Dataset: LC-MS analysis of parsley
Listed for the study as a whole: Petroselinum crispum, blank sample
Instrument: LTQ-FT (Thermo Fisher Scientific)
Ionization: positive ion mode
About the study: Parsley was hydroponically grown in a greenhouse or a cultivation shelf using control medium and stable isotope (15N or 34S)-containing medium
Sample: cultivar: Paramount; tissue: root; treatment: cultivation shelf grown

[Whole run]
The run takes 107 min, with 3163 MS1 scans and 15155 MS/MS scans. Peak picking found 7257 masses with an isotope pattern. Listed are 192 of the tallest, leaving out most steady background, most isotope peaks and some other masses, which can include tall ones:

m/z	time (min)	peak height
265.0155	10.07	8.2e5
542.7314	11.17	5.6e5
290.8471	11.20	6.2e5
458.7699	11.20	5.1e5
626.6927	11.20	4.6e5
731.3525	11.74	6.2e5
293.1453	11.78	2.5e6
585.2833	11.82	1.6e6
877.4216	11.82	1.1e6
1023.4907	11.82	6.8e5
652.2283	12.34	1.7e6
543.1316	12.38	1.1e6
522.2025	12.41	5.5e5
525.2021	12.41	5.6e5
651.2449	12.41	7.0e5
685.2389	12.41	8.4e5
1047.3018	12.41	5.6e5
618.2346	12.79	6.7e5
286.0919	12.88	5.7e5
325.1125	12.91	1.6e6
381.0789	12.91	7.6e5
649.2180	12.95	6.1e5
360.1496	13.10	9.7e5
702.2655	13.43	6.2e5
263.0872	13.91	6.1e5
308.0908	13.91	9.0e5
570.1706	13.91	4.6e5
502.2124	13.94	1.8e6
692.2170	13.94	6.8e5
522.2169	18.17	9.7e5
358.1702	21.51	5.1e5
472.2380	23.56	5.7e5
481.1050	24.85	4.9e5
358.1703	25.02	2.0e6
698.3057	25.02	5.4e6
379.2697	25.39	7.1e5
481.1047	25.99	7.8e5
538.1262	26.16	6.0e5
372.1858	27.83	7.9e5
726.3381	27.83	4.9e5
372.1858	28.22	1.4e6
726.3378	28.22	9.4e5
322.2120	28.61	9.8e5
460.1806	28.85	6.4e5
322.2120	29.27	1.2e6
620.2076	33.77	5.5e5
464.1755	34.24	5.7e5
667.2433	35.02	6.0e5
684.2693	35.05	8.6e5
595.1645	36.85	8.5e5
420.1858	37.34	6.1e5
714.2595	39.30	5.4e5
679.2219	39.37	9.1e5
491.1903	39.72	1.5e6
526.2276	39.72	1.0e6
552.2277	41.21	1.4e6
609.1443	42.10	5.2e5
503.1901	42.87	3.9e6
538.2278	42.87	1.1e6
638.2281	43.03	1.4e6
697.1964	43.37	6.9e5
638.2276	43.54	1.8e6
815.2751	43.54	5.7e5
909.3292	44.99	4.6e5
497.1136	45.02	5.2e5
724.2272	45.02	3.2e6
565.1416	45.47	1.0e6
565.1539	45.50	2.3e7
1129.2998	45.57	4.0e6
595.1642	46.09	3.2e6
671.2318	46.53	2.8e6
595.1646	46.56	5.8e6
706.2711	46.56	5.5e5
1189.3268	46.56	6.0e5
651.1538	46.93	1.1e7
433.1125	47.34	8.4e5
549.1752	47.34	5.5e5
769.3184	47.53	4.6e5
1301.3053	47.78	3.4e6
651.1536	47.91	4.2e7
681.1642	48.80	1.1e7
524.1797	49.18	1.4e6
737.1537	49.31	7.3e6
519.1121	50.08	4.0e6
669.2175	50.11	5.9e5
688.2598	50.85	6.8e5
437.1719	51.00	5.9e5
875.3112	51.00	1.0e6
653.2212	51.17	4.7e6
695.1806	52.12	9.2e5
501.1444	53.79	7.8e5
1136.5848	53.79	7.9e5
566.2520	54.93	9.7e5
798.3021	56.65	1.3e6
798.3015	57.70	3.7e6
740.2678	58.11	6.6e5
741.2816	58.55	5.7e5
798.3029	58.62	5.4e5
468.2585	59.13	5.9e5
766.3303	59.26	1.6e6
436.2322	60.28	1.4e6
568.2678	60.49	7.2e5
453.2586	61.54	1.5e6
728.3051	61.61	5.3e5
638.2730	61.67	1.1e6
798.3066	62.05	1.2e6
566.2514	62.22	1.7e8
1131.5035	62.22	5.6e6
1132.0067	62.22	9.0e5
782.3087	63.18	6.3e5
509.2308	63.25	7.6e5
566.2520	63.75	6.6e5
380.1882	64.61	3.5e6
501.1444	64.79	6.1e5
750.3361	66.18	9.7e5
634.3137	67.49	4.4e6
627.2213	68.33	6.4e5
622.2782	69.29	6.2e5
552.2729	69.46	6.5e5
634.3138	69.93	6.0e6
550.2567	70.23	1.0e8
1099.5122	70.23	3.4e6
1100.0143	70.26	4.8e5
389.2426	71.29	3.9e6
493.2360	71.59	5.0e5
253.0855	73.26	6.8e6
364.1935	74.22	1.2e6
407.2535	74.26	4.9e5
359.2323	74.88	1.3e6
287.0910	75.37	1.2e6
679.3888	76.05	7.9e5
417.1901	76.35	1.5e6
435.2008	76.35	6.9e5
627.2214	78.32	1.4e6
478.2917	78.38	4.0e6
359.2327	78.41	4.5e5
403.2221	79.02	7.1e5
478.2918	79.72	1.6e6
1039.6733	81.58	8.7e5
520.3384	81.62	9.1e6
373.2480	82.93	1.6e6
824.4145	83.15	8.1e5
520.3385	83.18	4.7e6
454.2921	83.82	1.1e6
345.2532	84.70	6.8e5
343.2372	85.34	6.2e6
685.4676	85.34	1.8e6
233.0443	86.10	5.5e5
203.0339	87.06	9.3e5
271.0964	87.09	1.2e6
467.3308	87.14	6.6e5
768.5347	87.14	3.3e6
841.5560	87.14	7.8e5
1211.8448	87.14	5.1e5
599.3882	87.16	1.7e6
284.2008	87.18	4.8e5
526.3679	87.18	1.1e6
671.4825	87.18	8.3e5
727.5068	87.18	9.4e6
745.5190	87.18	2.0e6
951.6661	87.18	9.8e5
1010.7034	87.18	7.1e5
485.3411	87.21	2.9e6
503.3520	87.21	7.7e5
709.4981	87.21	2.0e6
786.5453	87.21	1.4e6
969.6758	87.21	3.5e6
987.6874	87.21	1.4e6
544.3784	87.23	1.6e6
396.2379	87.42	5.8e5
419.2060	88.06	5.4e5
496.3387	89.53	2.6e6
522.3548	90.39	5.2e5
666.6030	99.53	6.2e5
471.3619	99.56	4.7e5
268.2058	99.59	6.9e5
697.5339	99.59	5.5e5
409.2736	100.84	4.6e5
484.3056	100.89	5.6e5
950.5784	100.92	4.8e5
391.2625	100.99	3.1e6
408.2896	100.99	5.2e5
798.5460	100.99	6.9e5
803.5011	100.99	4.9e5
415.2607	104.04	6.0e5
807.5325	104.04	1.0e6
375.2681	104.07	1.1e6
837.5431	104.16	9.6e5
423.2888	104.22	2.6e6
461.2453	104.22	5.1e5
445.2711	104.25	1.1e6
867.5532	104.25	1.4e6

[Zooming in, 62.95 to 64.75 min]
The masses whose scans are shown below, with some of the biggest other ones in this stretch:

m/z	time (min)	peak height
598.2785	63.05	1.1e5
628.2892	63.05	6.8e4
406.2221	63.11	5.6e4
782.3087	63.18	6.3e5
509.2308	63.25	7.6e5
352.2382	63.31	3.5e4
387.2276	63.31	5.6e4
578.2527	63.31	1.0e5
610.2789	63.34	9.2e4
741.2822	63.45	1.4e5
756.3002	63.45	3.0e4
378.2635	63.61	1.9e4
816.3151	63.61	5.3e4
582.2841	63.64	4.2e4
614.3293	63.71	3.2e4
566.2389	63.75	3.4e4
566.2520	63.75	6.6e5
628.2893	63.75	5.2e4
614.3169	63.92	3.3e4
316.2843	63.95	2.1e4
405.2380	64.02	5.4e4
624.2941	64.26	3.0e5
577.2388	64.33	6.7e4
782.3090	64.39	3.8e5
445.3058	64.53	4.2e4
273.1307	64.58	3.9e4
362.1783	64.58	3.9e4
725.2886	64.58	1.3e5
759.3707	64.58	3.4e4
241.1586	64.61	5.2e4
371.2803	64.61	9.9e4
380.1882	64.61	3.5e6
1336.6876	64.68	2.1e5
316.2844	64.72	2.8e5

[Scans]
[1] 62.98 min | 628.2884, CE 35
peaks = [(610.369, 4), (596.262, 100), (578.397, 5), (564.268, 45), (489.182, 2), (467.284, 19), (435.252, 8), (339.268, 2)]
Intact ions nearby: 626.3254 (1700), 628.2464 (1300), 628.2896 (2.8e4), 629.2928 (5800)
Precursor loses CH4O to 596.262. Ranked ion formulas (unconfirmed): C30H47NO11P+, score 0.47.

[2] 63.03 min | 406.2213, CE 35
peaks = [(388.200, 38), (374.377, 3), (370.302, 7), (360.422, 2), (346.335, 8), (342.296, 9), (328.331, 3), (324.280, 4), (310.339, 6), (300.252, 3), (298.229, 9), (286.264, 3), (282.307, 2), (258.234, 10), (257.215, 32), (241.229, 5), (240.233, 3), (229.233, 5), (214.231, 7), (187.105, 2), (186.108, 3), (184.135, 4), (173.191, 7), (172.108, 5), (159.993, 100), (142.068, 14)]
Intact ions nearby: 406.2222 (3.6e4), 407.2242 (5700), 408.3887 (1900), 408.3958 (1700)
Best ion formula, uncertain: C22H32NO6+. This scan alone may not settle the call. Much of the strong signal is not assigned to this ion.

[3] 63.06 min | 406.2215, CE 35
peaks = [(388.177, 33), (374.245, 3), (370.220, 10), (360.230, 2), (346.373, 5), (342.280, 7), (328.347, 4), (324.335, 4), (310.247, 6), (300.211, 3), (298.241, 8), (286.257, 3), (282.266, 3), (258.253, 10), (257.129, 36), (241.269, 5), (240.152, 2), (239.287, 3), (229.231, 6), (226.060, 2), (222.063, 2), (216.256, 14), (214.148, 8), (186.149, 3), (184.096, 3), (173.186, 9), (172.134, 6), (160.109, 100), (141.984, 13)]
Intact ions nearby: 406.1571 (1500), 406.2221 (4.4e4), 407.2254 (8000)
Best ion formula, uncertain: C22H32NO6+. This scan alone may not settle the call. Confidence 0.83.
Fragment ions: m/z 172.134 C9H18NO2+

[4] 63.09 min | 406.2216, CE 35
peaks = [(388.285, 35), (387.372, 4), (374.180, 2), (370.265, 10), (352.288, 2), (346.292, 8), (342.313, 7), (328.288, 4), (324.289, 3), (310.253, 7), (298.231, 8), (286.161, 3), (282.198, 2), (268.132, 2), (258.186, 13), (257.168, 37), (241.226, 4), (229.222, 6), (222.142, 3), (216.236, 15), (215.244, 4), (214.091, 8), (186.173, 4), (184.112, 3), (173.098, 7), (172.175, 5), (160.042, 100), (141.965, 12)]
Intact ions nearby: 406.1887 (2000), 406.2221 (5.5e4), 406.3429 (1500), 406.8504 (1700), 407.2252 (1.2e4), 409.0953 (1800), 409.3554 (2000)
Best ion formula, uncertain: C22H32NO6+. This scan alone may not settle the call. Much of the strong signal is not assigned to this ion.

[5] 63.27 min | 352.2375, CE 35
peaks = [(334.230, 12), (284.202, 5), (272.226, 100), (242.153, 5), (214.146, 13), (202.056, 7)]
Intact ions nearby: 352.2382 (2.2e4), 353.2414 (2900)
Ranked ion formulas (unconfirmed): C22H30N3O+, score 0.86. Top candidate: [M+H]+ of C22H29N3O. Assuming C22H30N3O+: peaks explained: 284.202 C19H26NO+, 242.153 C16H20NO+.

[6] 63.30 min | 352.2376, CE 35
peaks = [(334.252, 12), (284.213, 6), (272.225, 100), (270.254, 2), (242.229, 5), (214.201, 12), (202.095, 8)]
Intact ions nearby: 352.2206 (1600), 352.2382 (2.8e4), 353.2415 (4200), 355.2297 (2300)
Ranked ion formulas (unconfirmed): C22H30N3O+, score 0.24.

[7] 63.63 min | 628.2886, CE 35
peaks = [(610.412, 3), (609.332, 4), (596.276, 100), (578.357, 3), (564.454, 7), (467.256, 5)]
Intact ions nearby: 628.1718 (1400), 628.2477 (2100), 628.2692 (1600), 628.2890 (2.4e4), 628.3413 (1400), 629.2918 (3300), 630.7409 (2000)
Ranked ion formulas (unconfirmed): C30H47NO11P+, score 0.20.

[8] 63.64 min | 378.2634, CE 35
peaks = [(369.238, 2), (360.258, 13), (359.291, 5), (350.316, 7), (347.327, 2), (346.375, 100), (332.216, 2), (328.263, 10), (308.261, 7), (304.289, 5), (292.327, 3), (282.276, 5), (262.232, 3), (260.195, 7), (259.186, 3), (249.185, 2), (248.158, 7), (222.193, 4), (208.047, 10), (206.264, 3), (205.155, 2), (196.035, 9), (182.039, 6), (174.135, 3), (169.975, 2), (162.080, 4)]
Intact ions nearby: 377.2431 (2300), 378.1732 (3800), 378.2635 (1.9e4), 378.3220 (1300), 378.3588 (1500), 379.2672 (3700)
Best ion formula, uncertain: C22H36NO4+. Much of the strong signal is not assigned to this ion.

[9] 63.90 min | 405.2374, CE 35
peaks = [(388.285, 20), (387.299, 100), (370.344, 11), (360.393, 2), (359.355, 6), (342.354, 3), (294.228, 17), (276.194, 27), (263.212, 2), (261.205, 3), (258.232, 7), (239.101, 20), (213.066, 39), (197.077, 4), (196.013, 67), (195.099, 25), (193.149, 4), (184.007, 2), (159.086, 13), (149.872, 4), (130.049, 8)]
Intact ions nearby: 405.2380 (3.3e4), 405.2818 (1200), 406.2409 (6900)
Precursor loses C5H7NO3 to 276.194. Low-mass fragments fit 130.049 C5H8NO3+.

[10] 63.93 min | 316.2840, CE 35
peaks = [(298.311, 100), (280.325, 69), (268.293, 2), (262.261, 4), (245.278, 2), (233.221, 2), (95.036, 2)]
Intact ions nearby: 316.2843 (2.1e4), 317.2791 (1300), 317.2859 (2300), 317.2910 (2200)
Best ion formula, uncertain: C18H38NO3+. This scan alone may not settle the call. Much of the strong signal is not assigned to this ion.

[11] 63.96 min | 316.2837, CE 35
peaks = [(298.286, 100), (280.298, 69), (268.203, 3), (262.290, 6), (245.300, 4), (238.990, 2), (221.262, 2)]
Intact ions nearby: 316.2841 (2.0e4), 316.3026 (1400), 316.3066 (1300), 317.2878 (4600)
Best ion formula, uncertain: C18H38NO3+. This scan alone may not settle the call. Much of the strong signal is not assigned to this ion.

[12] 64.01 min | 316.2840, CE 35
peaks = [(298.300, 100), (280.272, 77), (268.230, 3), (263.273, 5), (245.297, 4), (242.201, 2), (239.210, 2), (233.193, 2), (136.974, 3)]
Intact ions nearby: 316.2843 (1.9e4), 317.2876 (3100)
Best ion formula, uncertain: C18H38NO3+. Much of the strong signal is not assigned to this ion.

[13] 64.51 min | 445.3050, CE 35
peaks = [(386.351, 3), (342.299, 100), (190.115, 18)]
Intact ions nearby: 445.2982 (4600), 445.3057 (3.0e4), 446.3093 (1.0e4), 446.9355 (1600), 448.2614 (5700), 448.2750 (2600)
Ranked ion formulas (unconfirmed): C26H41N2O4+, score 0.10.

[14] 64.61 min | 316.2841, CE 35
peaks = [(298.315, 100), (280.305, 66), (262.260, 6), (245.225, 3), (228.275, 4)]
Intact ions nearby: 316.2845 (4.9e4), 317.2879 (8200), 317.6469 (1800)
Best ion formula, uncertain: C18H38NO3+. Much of the strong signal is not assigned to this ion.

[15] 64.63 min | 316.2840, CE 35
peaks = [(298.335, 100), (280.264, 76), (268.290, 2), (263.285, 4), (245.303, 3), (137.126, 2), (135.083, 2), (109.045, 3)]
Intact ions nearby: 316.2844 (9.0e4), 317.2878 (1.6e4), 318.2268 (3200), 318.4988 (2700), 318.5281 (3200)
Best ion formula, uncertain: C18H38NO3+. Much of the strong signal is not assigned to this ion.

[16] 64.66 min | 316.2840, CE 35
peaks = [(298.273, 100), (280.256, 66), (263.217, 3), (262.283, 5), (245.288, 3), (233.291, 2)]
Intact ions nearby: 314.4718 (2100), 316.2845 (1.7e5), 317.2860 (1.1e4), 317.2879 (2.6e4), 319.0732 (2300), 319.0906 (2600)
Best ion formula, uncertain: C18H38NO3+. Confidence 0.87.
Ranked candidates for C18H37NO3 [M+H]+: Prosopine, CC(O)CCCCCCCCCCC1CCC(O)C(CO)N1 7%; CCCCCCCCCCCCCC(O)CC(=O)NCCO (in silico) 3%; none of these 90%
Fragment ions: m/z 298.273 C18H36NO2+ loss of H2O

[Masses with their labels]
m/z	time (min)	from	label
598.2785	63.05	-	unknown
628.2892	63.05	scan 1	unknown
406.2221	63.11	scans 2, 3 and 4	tentatively C22H32NO6+ (the spectrum may be mixed)
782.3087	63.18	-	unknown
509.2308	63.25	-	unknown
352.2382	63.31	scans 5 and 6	unknown
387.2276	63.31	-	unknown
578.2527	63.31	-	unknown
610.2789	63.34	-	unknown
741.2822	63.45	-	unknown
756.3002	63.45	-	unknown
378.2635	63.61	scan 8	tentatively C22H36NO4+ (the spectrum may be mixed)
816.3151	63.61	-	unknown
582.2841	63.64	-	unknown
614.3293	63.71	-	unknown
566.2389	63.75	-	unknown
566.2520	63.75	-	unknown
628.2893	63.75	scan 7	unknown
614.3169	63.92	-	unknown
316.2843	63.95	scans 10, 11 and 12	tentatively C18H38NO3+ (the spectrum may be mixed)
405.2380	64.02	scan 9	unknown
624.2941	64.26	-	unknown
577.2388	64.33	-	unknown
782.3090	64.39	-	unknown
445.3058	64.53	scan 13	unknown
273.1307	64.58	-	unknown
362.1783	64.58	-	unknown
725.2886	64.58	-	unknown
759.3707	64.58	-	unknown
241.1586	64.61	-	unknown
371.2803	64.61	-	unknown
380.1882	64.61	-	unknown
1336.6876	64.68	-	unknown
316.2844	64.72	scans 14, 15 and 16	tentatively C18H38NO3+ (the spectrum may be mixed)